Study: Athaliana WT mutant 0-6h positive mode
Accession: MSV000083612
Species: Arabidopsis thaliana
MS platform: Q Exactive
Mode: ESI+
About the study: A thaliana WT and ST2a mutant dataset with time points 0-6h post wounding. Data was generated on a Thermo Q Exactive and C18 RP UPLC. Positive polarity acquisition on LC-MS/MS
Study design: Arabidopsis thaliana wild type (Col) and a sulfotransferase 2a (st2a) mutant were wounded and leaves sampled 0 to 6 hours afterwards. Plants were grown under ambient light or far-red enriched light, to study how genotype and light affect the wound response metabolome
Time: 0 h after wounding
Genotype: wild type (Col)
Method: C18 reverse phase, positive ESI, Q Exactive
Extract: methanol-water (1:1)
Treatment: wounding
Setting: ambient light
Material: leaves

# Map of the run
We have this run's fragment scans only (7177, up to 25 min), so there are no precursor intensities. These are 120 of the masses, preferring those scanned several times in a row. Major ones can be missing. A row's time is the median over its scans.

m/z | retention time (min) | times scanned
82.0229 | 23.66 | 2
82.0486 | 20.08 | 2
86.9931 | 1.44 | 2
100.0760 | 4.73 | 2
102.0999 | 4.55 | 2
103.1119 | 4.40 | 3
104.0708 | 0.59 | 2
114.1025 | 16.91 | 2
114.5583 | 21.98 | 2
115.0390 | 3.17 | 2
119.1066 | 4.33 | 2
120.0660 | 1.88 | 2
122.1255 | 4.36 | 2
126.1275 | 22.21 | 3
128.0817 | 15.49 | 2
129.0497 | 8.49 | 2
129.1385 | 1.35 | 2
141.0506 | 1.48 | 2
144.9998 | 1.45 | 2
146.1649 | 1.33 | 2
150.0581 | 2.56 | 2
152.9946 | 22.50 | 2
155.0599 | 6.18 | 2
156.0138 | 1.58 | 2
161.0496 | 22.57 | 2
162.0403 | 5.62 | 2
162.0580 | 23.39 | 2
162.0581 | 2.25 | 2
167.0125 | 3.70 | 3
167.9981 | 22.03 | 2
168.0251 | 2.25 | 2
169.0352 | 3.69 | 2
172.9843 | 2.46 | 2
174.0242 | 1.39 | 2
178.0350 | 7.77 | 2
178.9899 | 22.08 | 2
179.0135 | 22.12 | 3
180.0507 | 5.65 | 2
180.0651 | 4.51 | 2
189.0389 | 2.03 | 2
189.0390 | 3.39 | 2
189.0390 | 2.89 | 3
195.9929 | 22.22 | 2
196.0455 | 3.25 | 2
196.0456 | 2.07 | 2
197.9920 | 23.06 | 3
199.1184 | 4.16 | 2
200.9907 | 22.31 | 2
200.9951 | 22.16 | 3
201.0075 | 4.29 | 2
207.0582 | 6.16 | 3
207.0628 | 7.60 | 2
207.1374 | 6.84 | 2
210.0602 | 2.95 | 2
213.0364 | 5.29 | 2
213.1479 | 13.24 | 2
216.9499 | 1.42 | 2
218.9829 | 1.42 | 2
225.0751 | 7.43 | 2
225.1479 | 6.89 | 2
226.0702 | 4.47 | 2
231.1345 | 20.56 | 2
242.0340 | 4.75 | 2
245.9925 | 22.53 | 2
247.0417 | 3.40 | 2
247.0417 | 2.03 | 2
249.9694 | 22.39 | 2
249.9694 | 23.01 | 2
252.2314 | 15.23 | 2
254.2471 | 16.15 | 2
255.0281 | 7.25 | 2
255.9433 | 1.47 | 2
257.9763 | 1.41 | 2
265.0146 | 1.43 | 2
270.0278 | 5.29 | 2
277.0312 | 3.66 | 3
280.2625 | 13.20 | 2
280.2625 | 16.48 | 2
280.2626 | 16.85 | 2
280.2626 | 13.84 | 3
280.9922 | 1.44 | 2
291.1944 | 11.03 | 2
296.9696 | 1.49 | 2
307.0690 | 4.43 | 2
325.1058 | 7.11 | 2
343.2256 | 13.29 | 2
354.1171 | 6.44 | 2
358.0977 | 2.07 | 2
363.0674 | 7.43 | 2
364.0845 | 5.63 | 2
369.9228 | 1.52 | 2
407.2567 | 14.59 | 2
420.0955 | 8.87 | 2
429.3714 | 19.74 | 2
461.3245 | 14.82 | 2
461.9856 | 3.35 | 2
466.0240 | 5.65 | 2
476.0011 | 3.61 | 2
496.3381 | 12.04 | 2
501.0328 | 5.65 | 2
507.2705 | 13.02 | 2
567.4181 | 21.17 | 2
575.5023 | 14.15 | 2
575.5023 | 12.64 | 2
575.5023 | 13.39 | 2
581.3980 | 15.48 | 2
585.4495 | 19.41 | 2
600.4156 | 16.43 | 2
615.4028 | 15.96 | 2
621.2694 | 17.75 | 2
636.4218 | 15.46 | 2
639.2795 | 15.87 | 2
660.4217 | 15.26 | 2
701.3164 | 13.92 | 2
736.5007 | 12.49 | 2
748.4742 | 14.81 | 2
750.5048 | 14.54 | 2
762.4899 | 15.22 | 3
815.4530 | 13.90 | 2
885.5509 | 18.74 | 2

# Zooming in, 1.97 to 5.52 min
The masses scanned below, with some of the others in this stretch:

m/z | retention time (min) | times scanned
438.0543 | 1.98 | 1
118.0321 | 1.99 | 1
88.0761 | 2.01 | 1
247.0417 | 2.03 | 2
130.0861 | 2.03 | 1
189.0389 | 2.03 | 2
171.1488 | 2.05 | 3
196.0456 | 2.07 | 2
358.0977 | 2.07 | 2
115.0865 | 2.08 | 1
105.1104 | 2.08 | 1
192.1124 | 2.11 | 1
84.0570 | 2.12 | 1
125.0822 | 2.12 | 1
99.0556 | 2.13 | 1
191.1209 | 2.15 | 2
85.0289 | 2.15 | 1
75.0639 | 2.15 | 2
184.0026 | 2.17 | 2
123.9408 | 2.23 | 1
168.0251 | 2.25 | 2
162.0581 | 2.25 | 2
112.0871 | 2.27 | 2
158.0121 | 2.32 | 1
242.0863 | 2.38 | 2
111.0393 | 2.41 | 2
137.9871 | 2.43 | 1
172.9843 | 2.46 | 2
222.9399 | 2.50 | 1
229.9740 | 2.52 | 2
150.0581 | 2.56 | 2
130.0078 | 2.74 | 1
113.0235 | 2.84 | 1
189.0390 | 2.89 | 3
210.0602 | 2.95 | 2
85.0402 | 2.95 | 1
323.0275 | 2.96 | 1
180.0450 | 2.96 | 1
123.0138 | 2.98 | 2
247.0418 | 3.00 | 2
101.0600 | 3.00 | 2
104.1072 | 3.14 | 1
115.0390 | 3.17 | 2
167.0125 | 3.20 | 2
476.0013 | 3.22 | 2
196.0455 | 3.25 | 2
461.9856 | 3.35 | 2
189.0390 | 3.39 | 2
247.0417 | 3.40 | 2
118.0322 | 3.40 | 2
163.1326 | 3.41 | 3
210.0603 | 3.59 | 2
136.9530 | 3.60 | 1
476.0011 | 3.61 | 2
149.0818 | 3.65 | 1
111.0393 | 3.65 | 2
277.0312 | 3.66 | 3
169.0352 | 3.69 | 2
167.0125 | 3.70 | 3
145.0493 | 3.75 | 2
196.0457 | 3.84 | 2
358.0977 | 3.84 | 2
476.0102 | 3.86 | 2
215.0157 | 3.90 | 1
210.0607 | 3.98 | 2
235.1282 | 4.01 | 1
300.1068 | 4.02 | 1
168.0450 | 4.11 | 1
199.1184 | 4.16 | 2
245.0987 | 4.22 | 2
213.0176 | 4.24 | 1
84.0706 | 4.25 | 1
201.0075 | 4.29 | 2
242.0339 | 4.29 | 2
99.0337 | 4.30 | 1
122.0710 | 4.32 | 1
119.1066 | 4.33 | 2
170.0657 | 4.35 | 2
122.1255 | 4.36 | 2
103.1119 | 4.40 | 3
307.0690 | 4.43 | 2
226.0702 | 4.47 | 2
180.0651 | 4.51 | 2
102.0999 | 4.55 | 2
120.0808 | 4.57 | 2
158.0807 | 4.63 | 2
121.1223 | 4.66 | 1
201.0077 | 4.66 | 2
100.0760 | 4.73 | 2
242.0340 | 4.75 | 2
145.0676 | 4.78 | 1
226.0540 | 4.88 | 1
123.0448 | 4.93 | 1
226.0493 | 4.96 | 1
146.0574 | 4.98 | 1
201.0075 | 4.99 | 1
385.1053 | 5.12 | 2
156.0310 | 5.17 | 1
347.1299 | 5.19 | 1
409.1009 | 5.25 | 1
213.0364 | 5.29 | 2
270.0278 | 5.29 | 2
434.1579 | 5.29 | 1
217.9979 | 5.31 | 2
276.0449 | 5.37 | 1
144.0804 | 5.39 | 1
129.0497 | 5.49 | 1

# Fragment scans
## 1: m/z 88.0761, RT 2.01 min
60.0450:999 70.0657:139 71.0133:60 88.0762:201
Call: Ion C4H10NO+, likely [M+H]+ of C4H9NO; structure open. Confidence 0.78.
Fragment ions:
- 60.0450 C2H6NO+ loss of C2H4
- 70.0657 C4H8N+ loss of H2O
- 88.0762 C4H10NO+ precursor
Ranked candidates for C4H9NO [M+H]+:
- N-ethylacetamide, CCNC(C)=O (0.27)
- Butyramide, CCCC(N)=O (0.08)
- none of these (0.65)

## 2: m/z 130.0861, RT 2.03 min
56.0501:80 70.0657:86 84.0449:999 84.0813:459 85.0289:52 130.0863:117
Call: Ion C6H12NO2+, likely [M+H]+ of C6H11NO2; structure open. Confidence 0.97. Likely class: Carboxylic acids and derivatives.
Fragment ions:
- 56.0501 C3H6N+ loss of C3H6O2
- 70.0657 C4H8N+ loss of C2H4O2
- 84.0449 C4H6NO+ loss of C2H6O
- 84.0813 C5H10N+ loss of CH2O2
- 85.0289 C4H5O2+ loss of C2H7N
- 130.0863 C6H12NO2+ precursor
Ranked candidates for C6H11NO2 [M+H]+:
- Pipecolic acid, O=C(O)C1CCCCN1 (0.46)
- none of these (0.54)

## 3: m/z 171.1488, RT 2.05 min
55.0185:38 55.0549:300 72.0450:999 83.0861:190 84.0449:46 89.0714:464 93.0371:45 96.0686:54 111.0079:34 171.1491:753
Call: Ion C9H19N2O+, likely [M+H]+ of C9H18N2O; structure open. Confidence 0.85.
Fragment ions:
- 55.0549 C4H7+ loss of C5H12N2O
- 72.0450 C3H6NO+ loss of C6H13N
- 83.0861 C6H11+ loss of C3H8N2O
- 84.0449 C4H6NO+ loss of C5H13N
- 89.0714 C3H9N2O+ loss of C6H10
- 171.1491 C9H19N2O+ precursor
Ranked candidates for C9H18N2O [M+H]+:
- 3-Cyclohexyl-1,1-dimethylurea, CN(C)C(=O)NC1CCCCC1 (0.36)
- none of these (0.64)

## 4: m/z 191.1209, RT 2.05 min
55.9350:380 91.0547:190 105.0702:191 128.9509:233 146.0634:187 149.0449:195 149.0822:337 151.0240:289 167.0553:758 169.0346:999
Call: Neutral losses: C2H7N to 146.0634.

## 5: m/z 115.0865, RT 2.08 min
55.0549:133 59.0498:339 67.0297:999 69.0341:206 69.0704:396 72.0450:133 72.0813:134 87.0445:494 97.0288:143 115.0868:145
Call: Neutral losses: HNCO to 72.0813. By mass alone: 72.0813 C4H10N+, 72.0450 C3H6NO+, 69.0704 C5H9+, 69.0341 C4H5O+, 59.0498 C3H7O+, 55.0549 C4H7+.

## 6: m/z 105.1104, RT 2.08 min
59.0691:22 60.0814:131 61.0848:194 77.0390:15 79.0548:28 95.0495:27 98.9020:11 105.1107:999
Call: Neutral losses: C2H6O to 59.0691.

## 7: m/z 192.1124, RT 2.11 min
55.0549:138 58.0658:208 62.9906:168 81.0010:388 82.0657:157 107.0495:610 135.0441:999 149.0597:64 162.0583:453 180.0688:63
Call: By mass alone: 107.0495 C7H7O+, 82.0657 C5H8N+, 58.0658 C3H8N+, 55.0549 C4H7+.

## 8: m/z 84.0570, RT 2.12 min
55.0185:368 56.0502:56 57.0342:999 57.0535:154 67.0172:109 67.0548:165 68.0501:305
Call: By mass alone: 67.0548 C5H7+, 57.0342 C3H5O+, 56.0502 C3H6N+, 55.0185 C3H3O+.

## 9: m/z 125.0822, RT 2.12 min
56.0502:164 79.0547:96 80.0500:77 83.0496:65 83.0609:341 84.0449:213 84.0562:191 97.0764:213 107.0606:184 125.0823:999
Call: The ion is C5H9N4+.

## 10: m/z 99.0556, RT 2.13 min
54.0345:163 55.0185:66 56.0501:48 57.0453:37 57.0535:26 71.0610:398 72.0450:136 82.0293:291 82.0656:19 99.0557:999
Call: Neutral losses: NH3 to 82.0293, HCN to 72.0450, CO to 71.0610, CH3NO to 54.0345. By mass alone: 82.0293 C4H4NO+, 72.0450 C3H6NO+, 71.0610 C3H7N2+, 57.0453 C2H5N2+, 56.0501 C3H6N+, 55.0185 C3H3O+, 54.0345 C3H4N+.

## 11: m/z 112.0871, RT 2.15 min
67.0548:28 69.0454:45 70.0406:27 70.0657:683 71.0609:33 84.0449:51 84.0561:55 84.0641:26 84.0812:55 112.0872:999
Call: Ion C5H10N3+, likely [M+H]+ of C5H9N3; structure open. Confidence 0.84.
Fragment ions:
- 69.0454 C3H5N2+ loss of C2H5N
- 70.0657 C4H8N+ loss of CH2N2
- 71.0609 C3H7N2+ loss of C2H3N
- 84.0561 C3H6N3+ loss of C2H4
- 112.0872 C5H10N3+ precursor

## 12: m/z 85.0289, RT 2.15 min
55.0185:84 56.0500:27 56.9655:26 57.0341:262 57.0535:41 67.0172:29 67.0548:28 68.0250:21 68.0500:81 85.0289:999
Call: Ion C4H5O2+, likely [M+H]+ of C4H4O2; structure open. Confidence 0.85.
Fragment ions:
- 55.0185 C3H3O+ loss of CH2O
- 57.0341 C3H5O+ loss of CO
- 67.0172 C4H3O+ loss of H2O
- 85.0289 C4H5O2+ precursor
Ranked candidates for C4H4O2 [M+H]+:
- 2(5H)-Furanone, O=C1C=CCO1 (0.19)
- none of these (0.81)

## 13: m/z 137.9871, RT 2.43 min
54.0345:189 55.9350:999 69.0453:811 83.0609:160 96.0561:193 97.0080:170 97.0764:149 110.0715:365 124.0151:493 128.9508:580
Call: Likely iron adduct ion: FeC4H6N2+. Confidence 0.96.

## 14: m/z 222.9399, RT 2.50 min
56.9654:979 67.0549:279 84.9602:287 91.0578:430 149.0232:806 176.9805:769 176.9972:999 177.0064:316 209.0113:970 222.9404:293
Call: No confident match or formula.

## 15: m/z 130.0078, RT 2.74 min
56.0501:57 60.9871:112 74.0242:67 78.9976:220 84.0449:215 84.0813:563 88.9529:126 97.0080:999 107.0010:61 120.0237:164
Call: Likely aluminium adduct ion: AlC3H5NO3+. Confidence 0.52.

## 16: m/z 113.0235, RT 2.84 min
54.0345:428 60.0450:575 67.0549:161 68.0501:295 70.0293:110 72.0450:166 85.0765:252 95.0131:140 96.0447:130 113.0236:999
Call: Neutral losses: H2O to 95.0131. By mass alone: 95.0131 C5H3O2+.

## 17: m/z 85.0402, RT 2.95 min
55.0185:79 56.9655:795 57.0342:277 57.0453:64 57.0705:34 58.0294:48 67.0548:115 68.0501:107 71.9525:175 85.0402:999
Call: By mass alone: 58.0294 C2H4NO+, 57.0453 C2H5N2+, 57.0342 C3H5O+, 55.0185 C3H3O+.

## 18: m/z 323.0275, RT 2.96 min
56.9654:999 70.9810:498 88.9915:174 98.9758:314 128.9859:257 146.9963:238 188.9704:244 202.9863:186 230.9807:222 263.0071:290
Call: Likely calcium adduct ion: CaC9H15O10+. Confidence 0.89.

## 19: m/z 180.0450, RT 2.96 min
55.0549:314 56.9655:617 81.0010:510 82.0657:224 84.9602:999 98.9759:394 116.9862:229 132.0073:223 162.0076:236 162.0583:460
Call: Likely calcium adduct ion: CaC8H12O2+. Confidence 0.52.

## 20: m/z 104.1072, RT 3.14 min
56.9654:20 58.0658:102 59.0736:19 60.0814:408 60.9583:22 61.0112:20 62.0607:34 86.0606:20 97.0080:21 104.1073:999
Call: Likely Choline, C[N+](C)(C)CCO (C5H14NO, [M]+). Confidence 0.87. Likely class: Organonitrogen compounds.
Fragment ions:
- 58.0658 C3H8N+ dimethyliminium
- 60.0814 C3H10N+ protonated trimethylamine
- 62.0607 C2H8NO+ loss of C3H6
- 104.1073 C5H14NO+ precursor
Ranked candidates for C5H14NO [M]+:
- Choline, C[N+](C)(C)CCO (0.87)
- none of these (0.13)

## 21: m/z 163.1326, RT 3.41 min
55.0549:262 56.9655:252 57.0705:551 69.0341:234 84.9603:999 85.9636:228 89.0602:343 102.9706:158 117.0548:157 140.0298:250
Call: Ion C8H19O3+, likely [M+H]+ of C8H18O3; structure open.

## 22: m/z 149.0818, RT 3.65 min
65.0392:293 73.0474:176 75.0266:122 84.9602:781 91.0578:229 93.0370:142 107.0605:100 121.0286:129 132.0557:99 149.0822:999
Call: Ion C7H9N4+, likely [M+H]+ of C7H8N4; structure open.

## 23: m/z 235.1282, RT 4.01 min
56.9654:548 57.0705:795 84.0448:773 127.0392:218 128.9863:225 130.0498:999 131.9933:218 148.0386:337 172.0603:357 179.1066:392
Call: Tentatively 2-(butanoylamino)pentanedioic acid, CCCC(=O)NC(CCC(=O)O)C(=O)O or a related isomer (C9H15NO5, [M+NH4]+).

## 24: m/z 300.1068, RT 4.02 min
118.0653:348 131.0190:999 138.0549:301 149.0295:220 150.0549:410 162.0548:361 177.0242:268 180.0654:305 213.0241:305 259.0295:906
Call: The ion is C13H18NO7+.

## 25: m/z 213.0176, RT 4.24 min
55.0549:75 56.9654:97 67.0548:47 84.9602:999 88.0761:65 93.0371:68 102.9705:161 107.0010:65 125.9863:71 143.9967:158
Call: By mass alone: 55.0549 C4H7+.

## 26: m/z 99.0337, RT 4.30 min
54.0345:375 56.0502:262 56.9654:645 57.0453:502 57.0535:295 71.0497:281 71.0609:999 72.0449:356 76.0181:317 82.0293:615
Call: By mass alone: 82.0293 C4H4NO+, 54.0345 C3H4N+.

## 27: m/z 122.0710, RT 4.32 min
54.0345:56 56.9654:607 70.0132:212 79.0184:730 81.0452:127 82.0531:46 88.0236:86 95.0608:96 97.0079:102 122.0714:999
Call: Ion formula probably C6H8N3+. The call may need more than this one scan. Much of the strong signal is not assigned to this ion.

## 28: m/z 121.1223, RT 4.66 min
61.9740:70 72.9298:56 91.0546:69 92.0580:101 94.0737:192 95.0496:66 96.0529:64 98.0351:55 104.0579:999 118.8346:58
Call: Not annotated.

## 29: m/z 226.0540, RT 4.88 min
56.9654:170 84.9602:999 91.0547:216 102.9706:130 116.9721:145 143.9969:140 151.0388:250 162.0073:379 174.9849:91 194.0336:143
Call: By mass alone: 91.0547 C7H7+. Commonly read as 91.0547 (benzyl or tropylium), though other structures fit.

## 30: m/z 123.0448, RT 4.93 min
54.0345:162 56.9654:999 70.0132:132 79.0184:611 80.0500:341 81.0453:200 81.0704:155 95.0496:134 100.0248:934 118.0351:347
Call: Neutral losses: CO to 95.0496. By mass alone: 95.0496 C6H7O+, 81.0453 C4H5N2+, 79.0184 C5H3O+, 54.0345 C3H4N+.

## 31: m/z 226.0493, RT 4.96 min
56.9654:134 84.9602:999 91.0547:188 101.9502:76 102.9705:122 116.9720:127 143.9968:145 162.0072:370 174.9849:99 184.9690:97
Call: Reads as inorganic or metal-containing ion. Confidence 0.80.

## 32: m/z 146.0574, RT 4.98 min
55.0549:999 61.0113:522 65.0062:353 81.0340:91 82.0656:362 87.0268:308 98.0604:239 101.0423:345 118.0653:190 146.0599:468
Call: By mass alone: 98.0604 C5H8NO+, 82.0656 C5H8N+, 81.0340 C5H5O+, 55.0549 C4H7+.

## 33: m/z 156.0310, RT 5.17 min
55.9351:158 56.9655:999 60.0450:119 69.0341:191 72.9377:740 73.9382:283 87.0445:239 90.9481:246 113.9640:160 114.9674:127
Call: By mass alone: 69.0341 C4H5O+.

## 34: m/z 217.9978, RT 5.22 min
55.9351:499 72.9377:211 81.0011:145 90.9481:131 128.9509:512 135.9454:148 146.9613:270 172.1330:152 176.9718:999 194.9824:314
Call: Reads as inorganic or metal-containing ion. Confidence 0.80.

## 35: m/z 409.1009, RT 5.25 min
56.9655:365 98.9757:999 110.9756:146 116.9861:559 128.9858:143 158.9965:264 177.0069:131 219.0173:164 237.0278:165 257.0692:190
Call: Likely calcium adduct ion: CaC14H25O11+. Confidence 0.82.

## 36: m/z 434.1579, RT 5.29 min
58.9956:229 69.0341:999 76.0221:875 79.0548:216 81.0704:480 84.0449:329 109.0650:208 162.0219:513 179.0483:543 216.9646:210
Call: Ion C17H28N3O8S+, likely [M+H]+ of C17H27N3O8S; structure open. Confidence 0.71. Likely class: Carboxylic acids and derivatives.
Fragment ions:
- 58.9956 C2H3S+
- 69.0341 C4H5O+
- 76.0221 C2H6NS+
- 79.0548 C6H7+
- 81.0704 C6H9+
- 84.0449 C4H6NO+
- 109.0650 C7H9O+
- 162.0219 C5H8NO3S+

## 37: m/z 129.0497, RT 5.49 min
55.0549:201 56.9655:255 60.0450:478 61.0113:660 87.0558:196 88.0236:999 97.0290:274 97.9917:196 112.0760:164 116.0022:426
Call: By mass alone: 60.0450 C2H6NO+, 55.0549 C4H7+.

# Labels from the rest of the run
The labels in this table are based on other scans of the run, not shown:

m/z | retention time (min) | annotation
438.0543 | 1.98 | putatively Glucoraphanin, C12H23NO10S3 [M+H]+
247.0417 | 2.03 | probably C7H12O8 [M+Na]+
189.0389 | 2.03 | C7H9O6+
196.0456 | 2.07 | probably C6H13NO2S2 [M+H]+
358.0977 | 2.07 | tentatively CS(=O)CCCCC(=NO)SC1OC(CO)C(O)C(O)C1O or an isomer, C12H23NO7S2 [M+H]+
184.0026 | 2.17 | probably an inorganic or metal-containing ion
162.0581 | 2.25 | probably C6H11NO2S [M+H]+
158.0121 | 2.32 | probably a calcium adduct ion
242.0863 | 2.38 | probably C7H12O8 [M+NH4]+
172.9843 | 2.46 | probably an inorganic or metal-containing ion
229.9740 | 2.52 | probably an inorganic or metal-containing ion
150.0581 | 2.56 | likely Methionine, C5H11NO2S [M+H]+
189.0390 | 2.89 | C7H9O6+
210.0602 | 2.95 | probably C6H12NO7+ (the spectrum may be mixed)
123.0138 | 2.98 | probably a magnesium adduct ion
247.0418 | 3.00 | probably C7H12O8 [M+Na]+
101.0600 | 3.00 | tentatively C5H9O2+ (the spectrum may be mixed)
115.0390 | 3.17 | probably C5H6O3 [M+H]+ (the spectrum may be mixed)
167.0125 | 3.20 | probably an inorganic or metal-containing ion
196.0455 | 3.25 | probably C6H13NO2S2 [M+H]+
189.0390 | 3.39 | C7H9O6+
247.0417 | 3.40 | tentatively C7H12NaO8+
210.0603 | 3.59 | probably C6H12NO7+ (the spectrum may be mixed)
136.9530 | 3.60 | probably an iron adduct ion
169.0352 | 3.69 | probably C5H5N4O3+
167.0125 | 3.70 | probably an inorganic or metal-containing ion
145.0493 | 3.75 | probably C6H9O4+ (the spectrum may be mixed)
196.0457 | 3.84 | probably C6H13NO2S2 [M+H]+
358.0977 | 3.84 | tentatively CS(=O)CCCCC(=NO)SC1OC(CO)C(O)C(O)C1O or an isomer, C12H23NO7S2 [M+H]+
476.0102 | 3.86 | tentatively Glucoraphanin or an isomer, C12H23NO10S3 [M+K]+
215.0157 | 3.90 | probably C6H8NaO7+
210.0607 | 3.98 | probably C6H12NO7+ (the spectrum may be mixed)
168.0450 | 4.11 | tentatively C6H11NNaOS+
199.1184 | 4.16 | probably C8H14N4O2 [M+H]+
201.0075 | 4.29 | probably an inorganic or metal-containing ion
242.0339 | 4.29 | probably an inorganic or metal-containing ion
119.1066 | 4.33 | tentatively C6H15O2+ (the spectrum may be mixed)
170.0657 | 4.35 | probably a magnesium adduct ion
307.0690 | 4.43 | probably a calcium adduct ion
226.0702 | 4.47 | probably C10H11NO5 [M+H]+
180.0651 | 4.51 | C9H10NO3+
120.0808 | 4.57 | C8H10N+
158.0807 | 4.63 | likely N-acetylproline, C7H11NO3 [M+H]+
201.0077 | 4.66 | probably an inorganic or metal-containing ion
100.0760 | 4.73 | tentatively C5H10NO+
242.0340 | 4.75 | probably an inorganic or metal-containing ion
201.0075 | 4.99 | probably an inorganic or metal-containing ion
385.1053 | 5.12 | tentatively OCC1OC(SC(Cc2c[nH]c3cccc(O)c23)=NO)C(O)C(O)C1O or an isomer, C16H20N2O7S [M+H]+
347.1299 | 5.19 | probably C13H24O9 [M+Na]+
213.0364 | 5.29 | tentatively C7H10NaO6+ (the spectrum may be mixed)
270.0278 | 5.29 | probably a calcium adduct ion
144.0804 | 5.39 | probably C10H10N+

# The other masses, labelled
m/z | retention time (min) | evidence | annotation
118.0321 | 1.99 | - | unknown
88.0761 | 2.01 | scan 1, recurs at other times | probably C4H9NO [M+H]+ (perhaps background, or a peak's tail)
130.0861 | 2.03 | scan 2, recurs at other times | probably C6H11NO2 [M+H]+ (perhaps background, or a peak's tail)
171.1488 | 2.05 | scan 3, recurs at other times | probably C9H18N2O [M+H]+ (perhaps background, or a peak's tail)
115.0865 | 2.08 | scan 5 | unknown
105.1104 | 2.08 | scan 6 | unknown
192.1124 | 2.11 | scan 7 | unknown
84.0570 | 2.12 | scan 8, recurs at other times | unknown (perhaps background, or a peak's tail)
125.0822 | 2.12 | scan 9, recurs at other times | probably C5H9N4+ (perhaps background, or a peak's tail)
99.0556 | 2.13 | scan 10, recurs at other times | unknown (perhaps background, or a peak's tail)
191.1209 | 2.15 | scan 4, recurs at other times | unknown (perhaps background, or a peak's tail)
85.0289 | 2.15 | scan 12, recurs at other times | probably C4H4O2 [M+H]+ (perhaps background, or a peak's tail)
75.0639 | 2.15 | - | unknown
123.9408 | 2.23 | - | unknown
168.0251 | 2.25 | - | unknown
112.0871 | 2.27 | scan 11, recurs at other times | probably C5H9N3 [M+H]+ (perhaps background, or a peak's tail)
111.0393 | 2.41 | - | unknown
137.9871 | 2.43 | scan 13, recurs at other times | probably an iron adduct ion (perhaps background, or a peak's tail)
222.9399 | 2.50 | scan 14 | unknown
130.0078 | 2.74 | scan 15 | probably an aluminium adduct ion
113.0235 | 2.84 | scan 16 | unknown
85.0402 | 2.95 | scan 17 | unknown
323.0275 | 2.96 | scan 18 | probably a calcium adduct ion
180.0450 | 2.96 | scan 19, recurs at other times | probably a calcium adduct ion (perhaps background, or a peak's tail)
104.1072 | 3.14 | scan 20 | likely Choline, C5H14NO [M]+
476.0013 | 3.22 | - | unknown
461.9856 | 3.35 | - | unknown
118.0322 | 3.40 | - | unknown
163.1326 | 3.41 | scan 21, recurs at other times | probably C8H18O3 [M+H]+ (perhaps background, or a peak's tail)
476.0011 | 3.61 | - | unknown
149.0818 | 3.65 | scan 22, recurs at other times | probably C7H8N4 [M+H]+ (perhaps background, or a peak's tail)
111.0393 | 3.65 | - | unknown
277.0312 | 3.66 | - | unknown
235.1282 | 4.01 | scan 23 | tentatively 2-(butanoylamino)pentanedioic acid or an isomer, C9H15NO5 [M+NH4]+
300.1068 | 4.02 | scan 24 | probably C13H18NO7+
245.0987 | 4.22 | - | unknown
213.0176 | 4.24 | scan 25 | unknown
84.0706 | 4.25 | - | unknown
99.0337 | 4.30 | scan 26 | unknown
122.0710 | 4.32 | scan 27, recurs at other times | tentatively C6H8N3+ (the spectrum may be mixed) (perhaps background, or a peak's tail)
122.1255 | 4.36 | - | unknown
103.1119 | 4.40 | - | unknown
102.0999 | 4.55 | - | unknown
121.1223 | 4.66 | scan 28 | unknown
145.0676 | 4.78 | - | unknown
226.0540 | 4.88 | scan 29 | unknown
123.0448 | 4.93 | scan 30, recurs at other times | unknown (perhaps background, or a peak's tail)
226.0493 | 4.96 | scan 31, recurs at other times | probably an inorganic or metal-containing ion (perhaps background, or a peak's tail)
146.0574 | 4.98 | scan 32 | unknown
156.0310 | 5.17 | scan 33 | unknown
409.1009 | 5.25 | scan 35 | probably a calcium adduct ion
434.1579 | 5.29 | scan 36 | probably C17H27N3O8S [M+H]+
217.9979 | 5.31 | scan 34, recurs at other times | probably an inorganic or metal-containing ion (perhaps background, or a peak's tail)
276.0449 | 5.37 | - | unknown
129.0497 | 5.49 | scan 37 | unknown